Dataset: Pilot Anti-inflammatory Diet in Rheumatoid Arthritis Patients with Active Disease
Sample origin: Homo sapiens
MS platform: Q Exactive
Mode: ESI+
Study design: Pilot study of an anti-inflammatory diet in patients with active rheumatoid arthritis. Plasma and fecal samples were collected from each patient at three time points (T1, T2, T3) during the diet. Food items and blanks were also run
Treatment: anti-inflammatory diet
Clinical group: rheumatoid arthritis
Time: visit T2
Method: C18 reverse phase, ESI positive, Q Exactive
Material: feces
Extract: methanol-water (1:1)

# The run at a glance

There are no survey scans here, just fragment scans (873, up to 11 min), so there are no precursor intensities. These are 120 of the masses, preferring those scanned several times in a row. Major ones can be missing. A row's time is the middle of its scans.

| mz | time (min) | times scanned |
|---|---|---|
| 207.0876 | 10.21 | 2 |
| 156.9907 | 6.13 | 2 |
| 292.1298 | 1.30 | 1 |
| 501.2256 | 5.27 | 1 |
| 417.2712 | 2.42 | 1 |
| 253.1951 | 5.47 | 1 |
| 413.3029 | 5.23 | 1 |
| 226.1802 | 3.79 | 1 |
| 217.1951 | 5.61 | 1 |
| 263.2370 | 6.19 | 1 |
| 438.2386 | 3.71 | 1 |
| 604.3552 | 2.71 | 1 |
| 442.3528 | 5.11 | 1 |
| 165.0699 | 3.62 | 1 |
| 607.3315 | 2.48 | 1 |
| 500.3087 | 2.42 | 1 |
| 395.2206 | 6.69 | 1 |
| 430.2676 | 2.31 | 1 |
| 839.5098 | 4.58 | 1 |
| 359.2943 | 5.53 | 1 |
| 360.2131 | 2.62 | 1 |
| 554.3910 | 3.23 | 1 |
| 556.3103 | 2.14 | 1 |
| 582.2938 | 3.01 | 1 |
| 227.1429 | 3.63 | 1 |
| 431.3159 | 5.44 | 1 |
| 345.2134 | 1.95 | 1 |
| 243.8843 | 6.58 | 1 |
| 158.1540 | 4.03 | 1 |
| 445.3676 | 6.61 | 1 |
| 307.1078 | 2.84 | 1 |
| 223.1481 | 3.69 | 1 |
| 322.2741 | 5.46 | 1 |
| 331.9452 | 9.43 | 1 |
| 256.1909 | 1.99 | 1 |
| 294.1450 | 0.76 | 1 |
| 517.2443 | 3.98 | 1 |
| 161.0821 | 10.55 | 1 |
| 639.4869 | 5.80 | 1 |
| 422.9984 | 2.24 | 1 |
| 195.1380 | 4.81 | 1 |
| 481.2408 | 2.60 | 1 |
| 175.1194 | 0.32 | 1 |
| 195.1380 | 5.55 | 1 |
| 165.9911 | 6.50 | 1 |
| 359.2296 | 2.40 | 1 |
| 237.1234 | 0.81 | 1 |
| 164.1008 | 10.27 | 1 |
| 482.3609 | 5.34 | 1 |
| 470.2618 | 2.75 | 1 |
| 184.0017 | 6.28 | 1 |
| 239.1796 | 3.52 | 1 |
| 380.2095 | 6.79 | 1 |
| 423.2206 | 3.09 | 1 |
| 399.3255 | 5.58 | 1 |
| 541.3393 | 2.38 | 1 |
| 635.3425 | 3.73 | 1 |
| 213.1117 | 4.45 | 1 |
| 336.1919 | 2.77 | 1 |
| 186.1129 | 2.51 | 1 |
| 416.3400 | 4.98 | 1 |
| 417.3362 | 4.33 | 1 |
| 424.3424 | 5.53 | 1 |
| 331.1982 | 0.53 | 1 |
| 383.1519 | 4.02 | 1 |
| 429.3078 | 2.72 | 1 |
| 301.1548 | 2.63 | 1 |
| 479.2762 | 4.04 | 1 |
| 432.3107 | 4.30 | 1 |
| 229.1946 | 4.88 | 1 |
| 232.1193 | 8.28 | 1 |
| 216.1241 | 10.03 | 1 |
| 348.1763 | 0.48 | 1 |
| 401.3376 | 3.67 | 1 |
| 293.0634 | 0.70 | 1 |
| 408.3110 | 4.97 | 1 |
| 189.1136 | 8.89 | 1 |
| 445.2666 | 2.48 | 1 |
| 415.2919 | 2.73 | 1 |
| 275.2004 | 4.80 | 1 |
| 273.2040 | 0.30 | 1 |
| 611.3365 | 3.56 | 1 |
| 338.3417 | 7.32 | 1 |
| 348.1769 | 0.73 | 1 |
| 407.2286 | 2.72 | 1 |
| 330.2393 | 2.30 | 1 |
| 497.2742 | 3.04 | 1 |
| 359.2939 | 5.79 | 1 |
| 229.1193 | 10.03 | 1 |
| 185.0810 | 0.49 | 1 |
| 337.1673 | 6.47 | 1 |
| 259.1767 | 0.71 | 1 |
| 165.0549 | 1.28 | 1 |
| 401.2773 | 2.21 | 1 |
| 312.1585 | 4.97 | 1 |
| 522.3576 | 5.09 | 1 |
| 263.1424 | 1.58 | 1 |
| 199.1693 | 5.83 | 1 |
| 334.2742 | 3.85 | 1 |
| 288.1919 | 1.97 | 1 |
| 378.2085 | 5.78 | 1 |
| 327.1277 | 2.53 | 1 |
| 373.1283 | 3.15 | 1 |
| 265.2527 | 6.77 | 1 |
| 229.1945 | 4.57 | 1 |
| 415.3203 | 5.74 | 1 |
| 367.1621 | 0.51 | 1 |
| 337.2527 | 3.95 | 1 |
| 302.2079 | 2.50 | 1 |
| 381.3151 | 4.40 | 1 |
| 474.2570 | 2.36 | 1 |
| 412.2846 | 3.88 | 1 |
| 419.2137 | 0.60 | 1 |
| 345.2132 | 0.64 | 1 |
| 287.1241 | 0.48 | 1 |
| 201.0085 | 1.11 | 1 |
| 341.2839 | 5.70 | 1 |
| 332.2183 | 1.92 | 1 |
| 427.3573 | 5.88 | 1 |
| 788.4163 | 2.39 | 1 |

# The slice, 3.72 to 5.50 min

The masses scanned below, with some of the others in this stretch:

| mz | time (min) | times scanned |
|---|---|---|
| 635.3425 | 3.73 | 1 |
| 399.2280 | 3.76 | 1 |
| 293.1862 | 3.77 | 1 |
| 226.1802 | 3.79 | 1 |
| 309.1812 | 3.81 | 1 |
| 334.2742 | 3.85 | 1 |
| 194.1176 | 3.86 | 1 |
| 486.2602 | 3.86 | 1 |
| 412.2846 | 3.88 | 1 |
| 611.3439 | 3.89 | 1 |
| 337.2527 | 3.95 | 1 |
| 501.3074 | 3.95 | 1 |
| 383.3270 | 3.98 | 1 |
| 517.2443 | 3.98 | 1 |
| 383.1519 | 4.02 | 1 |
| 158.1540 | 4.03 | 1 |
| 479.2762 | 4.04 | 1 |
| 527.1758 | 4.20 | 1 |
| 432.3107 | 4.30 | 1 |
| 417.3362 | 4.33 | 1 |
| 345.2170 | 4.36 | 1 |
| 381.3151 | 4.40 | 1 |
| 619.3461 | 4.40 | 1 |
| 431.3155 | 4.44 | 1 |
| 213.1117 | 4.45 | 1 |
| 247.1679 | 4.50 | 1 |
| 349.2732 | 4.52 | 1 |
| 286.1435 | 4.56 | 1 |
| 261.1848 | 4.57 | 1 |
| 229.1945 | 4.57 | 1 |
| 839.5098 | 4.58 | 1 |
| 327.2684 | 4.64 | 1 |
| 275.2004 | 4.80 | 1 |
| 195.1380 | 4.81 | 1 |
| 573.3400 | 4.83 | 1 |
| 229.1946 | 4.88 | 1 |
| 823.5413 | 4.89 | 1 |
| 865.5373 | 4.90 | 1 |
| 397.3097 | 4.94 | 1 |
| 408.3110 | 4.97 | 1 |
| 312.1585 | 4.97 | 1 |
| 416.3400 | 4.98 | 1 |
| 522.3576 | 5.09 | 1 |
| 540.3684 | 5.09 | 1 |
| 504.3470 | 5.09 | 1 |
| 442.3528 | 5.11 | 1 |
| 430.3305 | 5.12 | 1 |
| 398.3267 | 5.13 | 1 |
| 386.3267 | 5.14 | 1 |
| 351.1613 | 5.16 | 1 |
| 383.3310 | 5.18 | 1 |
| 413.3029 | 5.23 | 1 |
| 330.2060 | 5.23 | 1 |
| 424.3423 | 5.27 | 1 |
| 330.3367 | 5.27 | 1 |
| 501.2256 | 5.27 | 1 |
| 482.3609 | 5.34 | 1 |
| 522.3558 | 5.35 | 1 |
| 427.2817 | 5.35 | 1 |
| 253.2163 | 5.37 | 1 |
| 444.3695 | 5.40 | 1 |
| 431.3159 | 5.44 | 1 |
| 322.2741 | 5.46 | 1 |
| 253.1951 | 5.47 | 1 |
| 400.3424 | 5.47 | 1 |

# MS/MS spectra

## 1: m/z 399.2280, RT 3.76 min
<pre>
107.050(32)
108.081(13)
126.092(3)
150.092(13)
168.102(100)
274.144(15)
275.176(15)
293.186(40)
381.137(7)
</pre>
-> C23H31N2O4+; most likely C23H30N2O4 as [M+H]+. No structure assigned.
Peaks: 107.050 C7H7O+ | 108.081 C7H10N+ | 150.092 C9H12NO+ | 168.102 C9H14NO2+ | 274.144 C16H20NO3+ | 275.176 C16H23N2O2+ | 293.186 C16H25N2O3+

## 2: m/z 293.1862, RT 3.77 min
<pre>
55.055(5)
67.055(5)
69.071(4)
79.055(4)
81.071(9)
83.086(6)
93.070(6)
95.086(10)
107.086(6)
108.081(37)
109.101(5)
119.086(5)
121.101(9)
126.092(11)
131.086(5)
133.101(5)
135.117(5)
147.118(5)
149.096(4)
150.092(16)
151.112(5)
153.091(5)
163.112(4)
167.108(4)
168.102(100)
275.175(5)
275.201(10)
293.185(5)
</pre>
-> Ion formula C16H25N2O3+; adduct and structure open. A better scan would help confirm this.
Peaks: 55.055 C4H7+ | 67.055 C5H7+ | 79.055 C6H7+ | 81.071 C6H9+ | 83.086 C6H11+ | 93.070 C7H9+ | 95.086 C7H11+ | 107.086 C8H11+ | 108.081 C7H10N+ | 109.101 C8H13+ | 119.086 C9H11+ | 121.101 C9H13+ | 126.092 C7H12NO+ | 131.086 C10H11+ | 133.101 C10H13+ | 135.117 C10H15+ | 147.118 C11H15+ | 150.092 C9H12NO+ | 151.112 C10H15O+ | 153.091 C9H13O2+ | 168.102 C9H14NO2+ | 293.185 precursor

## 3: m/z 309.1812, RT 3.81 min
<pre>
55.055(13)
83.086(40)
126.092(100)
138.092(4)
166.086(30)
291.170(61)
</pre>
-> Tentative composition C16H25N2O4+. This spectrum alone may not be enough to confirm it.
Peaks: 55.055 C4H7+ | 83.086 C6H11+ | 126.092 C7H12NO+ | 138.092 C8H12NO+ | 166.086 C9H12NO2+ | 291.170 C16H23N2O3+

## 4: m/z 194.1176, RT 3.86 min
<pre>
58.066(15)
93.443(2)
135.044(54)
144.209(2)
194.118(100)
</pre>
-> Tentatively (4-carboxyphenyl)methyl-trimethylazanium, C[N+](C)(C)Cc1ccc(C(=O)O)cc1 (C11H16NO2, [M]+).
Ranked candidates for C11H16NO2 [M]+: (4-carboxyphenyl)methyl-trimethylazanium, C[N+](C)(C)Cc1ccc(C(=O)O)cc1: 58% | (3-carboxyphenyl)methyl-trimethylazanium, C[N+](C)(C)Cc1cccc(C(=O)O)c1: 6% | not listed: 36%
Peaks: 58.066 C3H8N+ | 135.044 C8H7O2+ | 194.118 precursor

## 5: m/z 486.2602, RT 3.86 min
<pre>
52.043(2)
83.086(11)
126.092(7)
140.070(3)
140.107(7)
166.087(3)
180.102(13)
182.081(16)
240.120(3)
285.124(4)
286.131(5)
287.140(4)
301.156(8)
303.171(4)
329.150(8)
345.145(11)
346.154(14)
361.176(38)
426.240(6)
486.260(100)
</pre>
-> C26H36N3O6+; most likely C26H35N3O6 as [M+H]+. No structure assigned.
Peaks: 83.086 C6H11+ | 126.092 C7H12NO+ | 140.070 C7H10NO2+ | 140.107 C8H14NO+ | 166.087 C9H12NO2+ | 180.102 C10H14NO2+ | 182.081 C9H12NO3+ | 240.120 C7H18N3O6+ | 285.124 C16H17N2O3+ | 286.131 C16H18N2O3+• | 287.140 C16H19N2O3+ | 301.156 C17H21N2O3+ | 303.171 C17H23N2O3+ | 329.150 C18H21N2O4+ | 345.145 C18H21N2O5+ | 346.154 C18H22N2O5+• | 361.176 C19H25N2O5+ | 426.240 C24H32N3O4+ | 486.260 precursor

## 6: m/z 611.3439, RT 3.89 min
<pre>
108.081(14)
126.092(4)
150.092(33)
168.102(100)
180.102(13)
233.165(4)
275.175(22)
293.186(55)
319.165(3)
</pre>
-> Tentative composition C33H47N4O7+. A better scan would help confirm this.
Peaks: 108.081 C7H10N+ | 126.092 C7H12NO+ | 150.092 C9H12NO+ | 168.102 C9H14NO2+ | 180.102 C10H14NO2+ | 275.175 C16H23N2O2+ | 293.186 C16H25N2O3+

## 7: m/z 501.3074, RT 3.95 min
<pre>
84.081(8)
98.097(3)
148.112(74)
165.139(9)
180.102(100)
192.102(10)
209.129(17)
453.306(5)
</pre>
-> Tentative composition C26H45O9+. This ion alone may not settle the call. Much of the strong signal is not assigned to this ion.

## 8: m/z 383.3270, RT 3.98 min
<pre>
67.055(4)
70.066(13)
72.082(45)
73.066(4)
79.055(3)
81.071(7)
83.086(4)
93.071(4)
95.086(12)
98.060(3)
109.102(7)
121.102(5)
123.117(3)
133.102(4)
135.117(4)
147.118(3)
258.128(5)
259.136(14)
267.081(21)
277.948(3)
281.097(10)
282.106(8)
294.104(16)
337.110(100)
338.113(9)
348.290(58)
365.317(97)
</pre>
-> Tentative composition C22H43N2O3+.
Peaks: 70.066 C4H8N+ | 72.082 C4H10N+ | 73.066 C4H9O+ | 81.071 C6H9+ | 83.086 C6H11+ | 93.071 C7H9+ | 95.086 C7H11+ | 109.102 C8H13+ | 121.102 C9H13+ | 348.290 C22H38NO2+ | 365.317 C22H41N2O2+

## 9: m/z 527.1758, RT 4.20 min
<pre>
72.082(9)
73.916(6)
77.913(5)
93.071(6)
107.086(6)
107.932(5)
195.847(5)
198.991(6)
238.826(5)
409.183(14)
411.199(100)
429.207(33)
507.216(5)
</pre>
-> Small ions: 107.086 C8H11+, 93.071 C7H9+, 72.082 C4H10N+.

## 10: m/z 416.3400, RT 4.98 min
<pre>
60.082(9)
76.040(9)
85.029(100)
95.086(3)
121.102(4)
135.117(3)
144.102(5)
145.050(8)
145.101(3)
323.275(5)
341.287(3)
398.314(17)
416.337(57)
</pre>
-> Small ions: 145.050 C6H9O4+, 85.029 C4H5O2+, 76.040 C2H6NO2+, 60.082 C3H10N+.

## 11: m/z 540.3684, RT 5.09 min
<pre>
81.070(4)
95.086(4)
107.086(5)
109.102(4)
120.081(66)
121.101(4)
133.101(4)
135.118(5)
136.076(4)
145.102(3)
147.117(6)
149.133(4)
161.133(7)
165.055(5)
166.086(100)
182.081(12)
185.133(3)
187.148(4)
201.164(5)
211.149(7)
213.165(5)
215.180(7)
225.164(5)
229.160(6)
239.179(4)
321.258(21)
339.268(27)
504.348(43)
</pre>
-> Tentatively Phe-DCA, CC(CCC(=O)NC(Cc1ccccc1)C(=O)O)C1CCC2C3CCC4CC(O)CCC4(C)C3CC(O)C12C (C33H49NO5, [M+H]+).
Ranked candidates for C33H49NO5 [M+H]+: Phe-DCA, CC(CCC(=O)NC(Cc1ccccc1)C(=O)O)C1CCC2C3CCC4CC(O)CCC4(C)C3CC(O)C12C: 70% | Phenylalanine conjugated chenodeoxycholic acid, CC(CCC(=O)NC(Cc1ccccc1)C(=O)O)C1CCC2C3C(O)CC4CC(O)CCC4(C)C3CCC12C: 4% | not listed: 26%
Peaks: 81.070 C6H9+ | 107.086 C8H11+ | 120.081 C8H10N+ | 121.101 C9H13+ | 133.101 C10H13+ | 135.118 C10H15+ | 136.076 C8H10NO+ | 147.117 C11H15+ | 149.133 C11H17+ | 161.133 C12H17+ | 165.055 C9H9O3+ | 166.086 C9H12NO2+ | 182.081 C9H12NO3+ | 187.148 C14H19+ | 201.164 C15H21+ | 211.149 C16H19+ | 213.165 C16H21+ | 215.180 C16H23+ | 225.164 C17H21+ | 229.160 C16H21O+ | 239.179 C18H23+ | 321.258 C24H33+ | 339.268 C24H35O+ | 504.348 C33H46NO3+

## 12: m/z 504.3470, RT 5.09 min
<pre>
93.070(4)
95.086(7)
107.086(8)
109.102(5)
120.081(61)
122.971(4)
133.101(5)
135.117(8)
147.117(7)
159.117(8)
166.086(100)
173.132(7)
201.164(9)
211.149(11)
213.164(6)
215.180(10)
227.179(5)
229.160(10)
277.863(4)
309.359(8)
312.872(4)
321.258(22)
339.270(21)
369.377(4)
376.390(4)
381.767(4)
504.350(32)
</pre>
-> Elutes with scan 11, and the two masses fit one molecule, C33H49NO5, as [M+H]+ there and [M+H-2H2O]+ here. That would make the ion C33H46NO3+.
Peaks: 95.086 C7H11+ | 107.086 C8H11+ | 109.102 C8H13+ | 120.081 C8H10N+ | 133.101 C10H13+ | 135.117 C10H15+ | 147.117 C11H15+ | 159.117 C12H15+ | 166.086 C9H12NO2+ | 173.132 C13H17+ | 201.164 C15H21+ | 211.149 C16H19+ | 213.164 C16H21+ | 215.180 C16H23+ | 229.160 C16H21O+ | 321.258 C24H33+ | 339.270 C24H35O+ | 504.350 precursor

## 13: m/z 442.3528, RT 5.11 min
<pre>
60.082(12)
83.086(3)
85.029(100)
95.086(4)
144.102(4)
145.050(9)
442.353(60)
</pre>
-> acylcarnitine; CAR 18:1;O; C25H47NO5; [M+H]+.
Peaks: 60.082 C3H10N+ | 85.029 C4H5O2+ | 144.102 C7H14NO2+ | 145.050 C6H9O4+ | 442.353 precursor

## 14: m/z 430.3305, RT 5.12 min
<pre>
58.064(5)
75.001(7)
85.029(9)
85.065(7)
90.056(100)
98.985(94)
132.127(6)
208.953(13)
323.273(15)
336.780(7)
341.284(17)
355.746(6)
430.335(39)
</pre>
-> Small ions: 90.056 C3H8NO2+, 85.065 C5H9O+, 85.029 C4H5O2+.

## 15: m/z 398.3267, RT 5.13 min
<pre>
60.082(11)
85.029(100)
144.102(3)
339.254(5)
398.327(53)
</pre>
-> Lipid: CAR 16:1 (C23H43NO4, [M+H]+).
Peaks: 60.082 C3H10N+ | 85.029 C4H5O2+ | 339.254 C20H35O4+ | 398.327 precursor

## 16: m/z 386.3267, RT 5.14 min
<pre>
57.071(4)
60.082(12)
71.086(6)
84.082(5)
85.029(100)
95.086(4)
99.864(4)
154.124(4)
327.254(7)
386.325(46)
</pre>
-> Fragments are those of a acylcarnitine. Mass fits CAR 15:0, C22H43NO4, as [M+H]+.
Peaks: 60.082 C3H10N+ | 71.086 C5H11+ | 84.082 C5H10N+ | 85.029 C4H5O2+ | 327.254 C19H35O4+ | 386.325 precursor

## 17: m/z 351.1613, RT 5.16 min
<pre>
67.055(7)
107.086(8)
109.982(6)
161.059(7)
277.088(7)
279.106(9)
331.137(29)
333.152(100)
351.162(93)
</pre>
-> Precursor loses H2O to 333.152. Small ions: 107.086 C8H11+, 67.055 C5H7+. Tentative formulas, best first: C19H27O4S+, score 0.11.

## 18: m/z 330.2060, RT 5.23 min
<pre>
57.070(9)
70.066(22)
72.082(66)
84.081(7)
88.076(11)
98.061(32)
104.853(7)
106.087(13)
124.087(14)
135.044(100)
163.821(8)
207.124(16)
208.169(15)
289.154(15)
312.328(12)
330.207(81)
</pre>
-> C20H28NO3+; most likely C20H27NO3 as [M+H]+. No structure assigned. Class: Benzodioxoles.
Ranked candidates for C20H27NO3 [M+H]+: Piperamide-C9:1, O=C(CCCCCCC=Cc1ccc2c(c1)OCO2)N1CCCC1: 55% | not listed: 45%
Peaks: 57.070 C4H9+ | 70.066 C4H8N+ | 72.082 C4H10N+ | 84.081 C5H10N+ | 88.076 C4H10NO+ | 98.061 C5H8NO+ | 106.087 C4H12NO2+ | 135.044 C8H7O2+ | 208.169 C13H22NO+ | 330.207 precursor

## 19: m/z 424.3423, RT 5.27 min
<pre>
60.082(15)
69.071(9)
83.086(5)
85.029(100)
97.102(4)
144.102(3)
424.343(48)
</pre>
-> Ion formula C25H46NO4+; adduct and structure open. Class: Fatty Acyls.
Peaks: 60.082 C3H10N+ | 69.071 C5H9+ | 83.086 C6H11+ | 85.029 C4H5O2+ | 97.102 C7H13+ | 424.343 precursor

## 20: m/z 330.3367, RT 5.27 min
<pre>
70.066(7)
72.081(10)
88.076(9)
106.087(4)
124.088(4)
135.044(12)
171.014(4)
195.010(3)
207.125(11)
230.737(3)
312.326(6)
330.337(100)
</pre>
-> Ion formula C20H44NO2+; adduct and structure open.
Ranked candidates for C20H40O2 [M+NH4]+: eicosanoate, CCCCCCCCCCCCCCCCCCCC(=O)O: 27% | not listed: 73%
Peaks: 70.066 C4H8N+ | 72.081 C4H10N+ | 88.076 C4H10NO+ | 106.087 C4H12NO2+ | 312.326 C20H42NO+ | 330.337 precursor

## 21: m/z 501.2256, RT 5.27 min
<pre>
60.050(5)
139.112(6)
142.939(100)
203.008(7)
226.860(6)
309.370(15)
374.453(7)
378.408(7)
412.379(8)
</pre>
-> Tentative composition C25H42O4PS2+.
Peaks: 139.112 C9H15O+

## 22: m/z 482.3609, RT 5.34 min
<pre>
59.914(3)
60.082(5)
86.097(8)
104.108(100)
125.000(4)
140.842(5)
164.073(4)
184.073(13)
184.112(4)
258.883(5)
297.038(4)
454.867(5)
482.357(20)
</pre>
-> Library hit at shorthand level: LPC O-16:0 | C24H52NO6P | [M+H]+.
Peaks: 60.082 C3H10N+ | 86.097 C5H12N+ | 104.108 C5H14NO+ | 125.000 C2H6O4P+ | 184.073 C5H15NO4P+ | 482.357 precursor

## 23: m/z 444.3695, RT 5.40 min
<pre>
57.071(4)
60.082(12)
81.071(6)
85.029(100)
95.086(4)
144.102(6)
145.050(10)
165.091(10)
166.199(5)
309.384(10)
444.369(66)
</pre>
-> Level 3: CAR 18:0;O | C25H49NO5 | [M+H]+.
Peaks: 60.082 C3H10N+ | 81.071 C6H9+ | 85.029 C4H5O2+ | 95.086 C7H11+ | 144.102 C7H14NO2+ | 145.050 C6H9O4+ | 165.091 C10H13O2+ | 444.369 precursor

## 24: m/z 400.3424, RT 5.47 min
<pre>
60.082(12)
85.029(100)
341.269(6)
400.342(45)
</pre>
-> Ion formula C23H46NO4+; adduct and structure open.
Peaks: 60.082 C3H10N+ | 85.029 C4H5O2+ | 341.269 C20H37O4+ | 400.342 precursor

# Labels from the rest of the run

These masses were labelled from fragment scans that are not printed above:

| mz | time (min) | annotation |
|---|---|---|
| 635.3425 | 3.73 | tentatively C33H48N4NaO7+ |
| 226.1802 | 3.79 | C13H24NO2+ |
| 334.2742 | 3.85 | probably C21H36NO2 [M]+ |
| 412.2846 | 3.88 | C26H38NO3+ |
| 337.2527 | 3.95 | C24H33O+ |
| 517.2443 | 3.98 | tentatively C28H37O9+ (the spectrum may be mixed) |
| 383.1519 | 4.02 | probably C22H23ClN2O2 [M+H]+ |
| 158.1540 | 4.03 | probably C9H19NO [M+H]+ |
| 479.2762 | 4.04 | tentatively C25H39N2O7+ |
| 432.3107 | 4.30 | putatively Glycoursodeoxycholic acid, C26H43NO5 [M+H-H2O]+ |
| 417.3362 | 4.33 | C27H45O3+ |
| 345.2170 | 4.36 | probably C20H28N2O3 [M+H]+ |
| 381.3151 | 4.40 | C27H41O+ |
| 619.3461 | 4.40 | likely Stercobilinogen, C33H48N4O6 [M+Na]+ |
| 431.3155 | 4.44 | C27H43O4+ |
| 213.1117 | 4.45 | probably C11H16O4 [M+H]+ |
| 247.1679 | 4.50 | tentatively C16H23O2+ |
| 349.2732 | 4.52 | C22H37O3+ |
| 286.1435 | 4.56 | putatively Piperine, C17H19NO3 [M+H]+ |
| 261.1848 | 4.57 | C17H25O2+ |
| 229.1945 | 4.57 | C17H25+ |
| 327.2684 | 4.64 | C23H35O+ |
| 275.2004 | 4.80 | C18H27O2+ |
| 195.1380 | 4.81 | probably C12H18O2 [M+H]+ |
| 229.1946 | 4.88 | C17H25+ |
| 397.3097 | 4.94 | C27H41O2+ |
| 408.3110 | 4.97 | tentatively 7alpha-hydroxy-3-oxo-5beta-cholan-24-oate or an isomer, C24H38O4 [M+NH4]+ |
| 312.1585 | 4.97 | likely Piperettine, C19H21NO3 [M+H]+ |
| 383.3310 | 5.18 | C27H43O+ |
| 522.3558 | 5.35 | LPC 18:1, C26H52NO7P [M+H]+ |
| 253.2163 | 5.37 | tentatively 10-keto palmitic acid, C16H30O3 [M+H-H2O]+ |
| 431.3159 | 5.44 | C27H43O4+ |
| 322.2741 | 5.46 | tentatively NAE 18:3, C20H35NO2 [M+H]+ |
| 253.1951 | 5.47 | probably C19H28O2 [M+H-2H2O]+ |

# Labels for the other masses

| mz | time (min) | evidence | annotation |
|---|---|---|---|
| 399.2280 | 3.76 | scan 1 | probably C23H30N2O4 [M+H]+ |
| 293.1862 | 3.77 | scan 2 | probably C16H25N2O3+ |
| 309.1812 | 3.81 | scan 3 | tentatively C16H25N2O4+ |
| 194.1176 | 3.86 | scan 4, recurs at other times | tentatively (4-carboxyphenyl)methyl-trimethylazanium, C11H16NO2 [M]+, usually a lab contaminant (perhaps background, or a peak's tail) |
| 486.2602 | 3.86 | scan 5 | probably C26H35N3O6 [M+H]+ |
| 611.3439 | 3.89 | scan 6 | tentatively C33H47N4O7+ |
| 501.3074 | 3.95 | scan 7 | tentatively C26H45O9+ (the spectrum may be mixed) |
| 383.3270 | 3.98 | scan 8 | tentatively C22H43N2O3+ |
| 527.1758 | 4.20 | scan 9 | unknown |
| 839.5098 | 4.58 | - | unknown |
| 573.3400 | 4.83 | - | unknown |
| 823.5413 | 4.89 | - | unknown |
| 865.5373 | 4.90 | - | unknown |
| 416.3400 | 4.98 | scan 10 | unknown |
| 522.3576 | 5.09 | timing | probably [M+H-H2O]+ of the molecule that gives 540.3684 (tentatively Phe-DCA) |
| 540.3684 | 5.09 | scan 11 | tentatively Phe-DCA, C33H49NO5 [M+H]+ |
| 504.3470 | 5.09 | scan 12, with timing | probably [M+H-2H2O]+ of the molecule that gives 540.3684 (tentatively Phe-DCA) |
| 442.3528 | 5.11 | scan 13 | CAR 18:1;O, C25H47NO5 [M+H]+ |
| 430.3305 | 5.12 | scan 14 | unknown |
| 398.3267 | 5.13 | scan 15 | CAR 16:1, C23H43NO4 [M+H]+ |
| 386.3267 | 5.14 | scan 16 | CAR 15:0, C22H43NO4 [M+H]+ |
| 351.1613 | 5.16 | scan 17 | unknown |
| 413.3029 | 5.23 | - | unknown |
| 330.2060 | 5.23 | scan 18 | probably C20H27NO3 [M+H]+ |
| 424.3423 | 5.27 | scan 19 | C25H46NO4+ |
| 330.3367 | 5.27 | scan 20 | C20H44NO2+ |
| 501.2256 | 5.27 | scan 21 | tentatively C25H42O4PS2+ |
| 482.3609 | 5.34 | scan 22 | putatively LPC O-16:0, C24H52NO6P [M+H]+ |
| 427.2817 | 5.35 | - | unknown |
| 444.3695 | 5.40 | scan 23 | CAR 18:0;O, C25H49NO5 [M+H]+ |
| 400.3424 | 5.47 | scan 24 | C23H46NO4+ |

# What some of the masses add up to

- At 5.09 min, 3 masses probably come from one molecule, tentatively Phe-DCA (C33H49NO5): 540.3684 [M+H]+, 522.3576 [M+H-H2O]+ and 504.3470 [M+H-2H2O]+.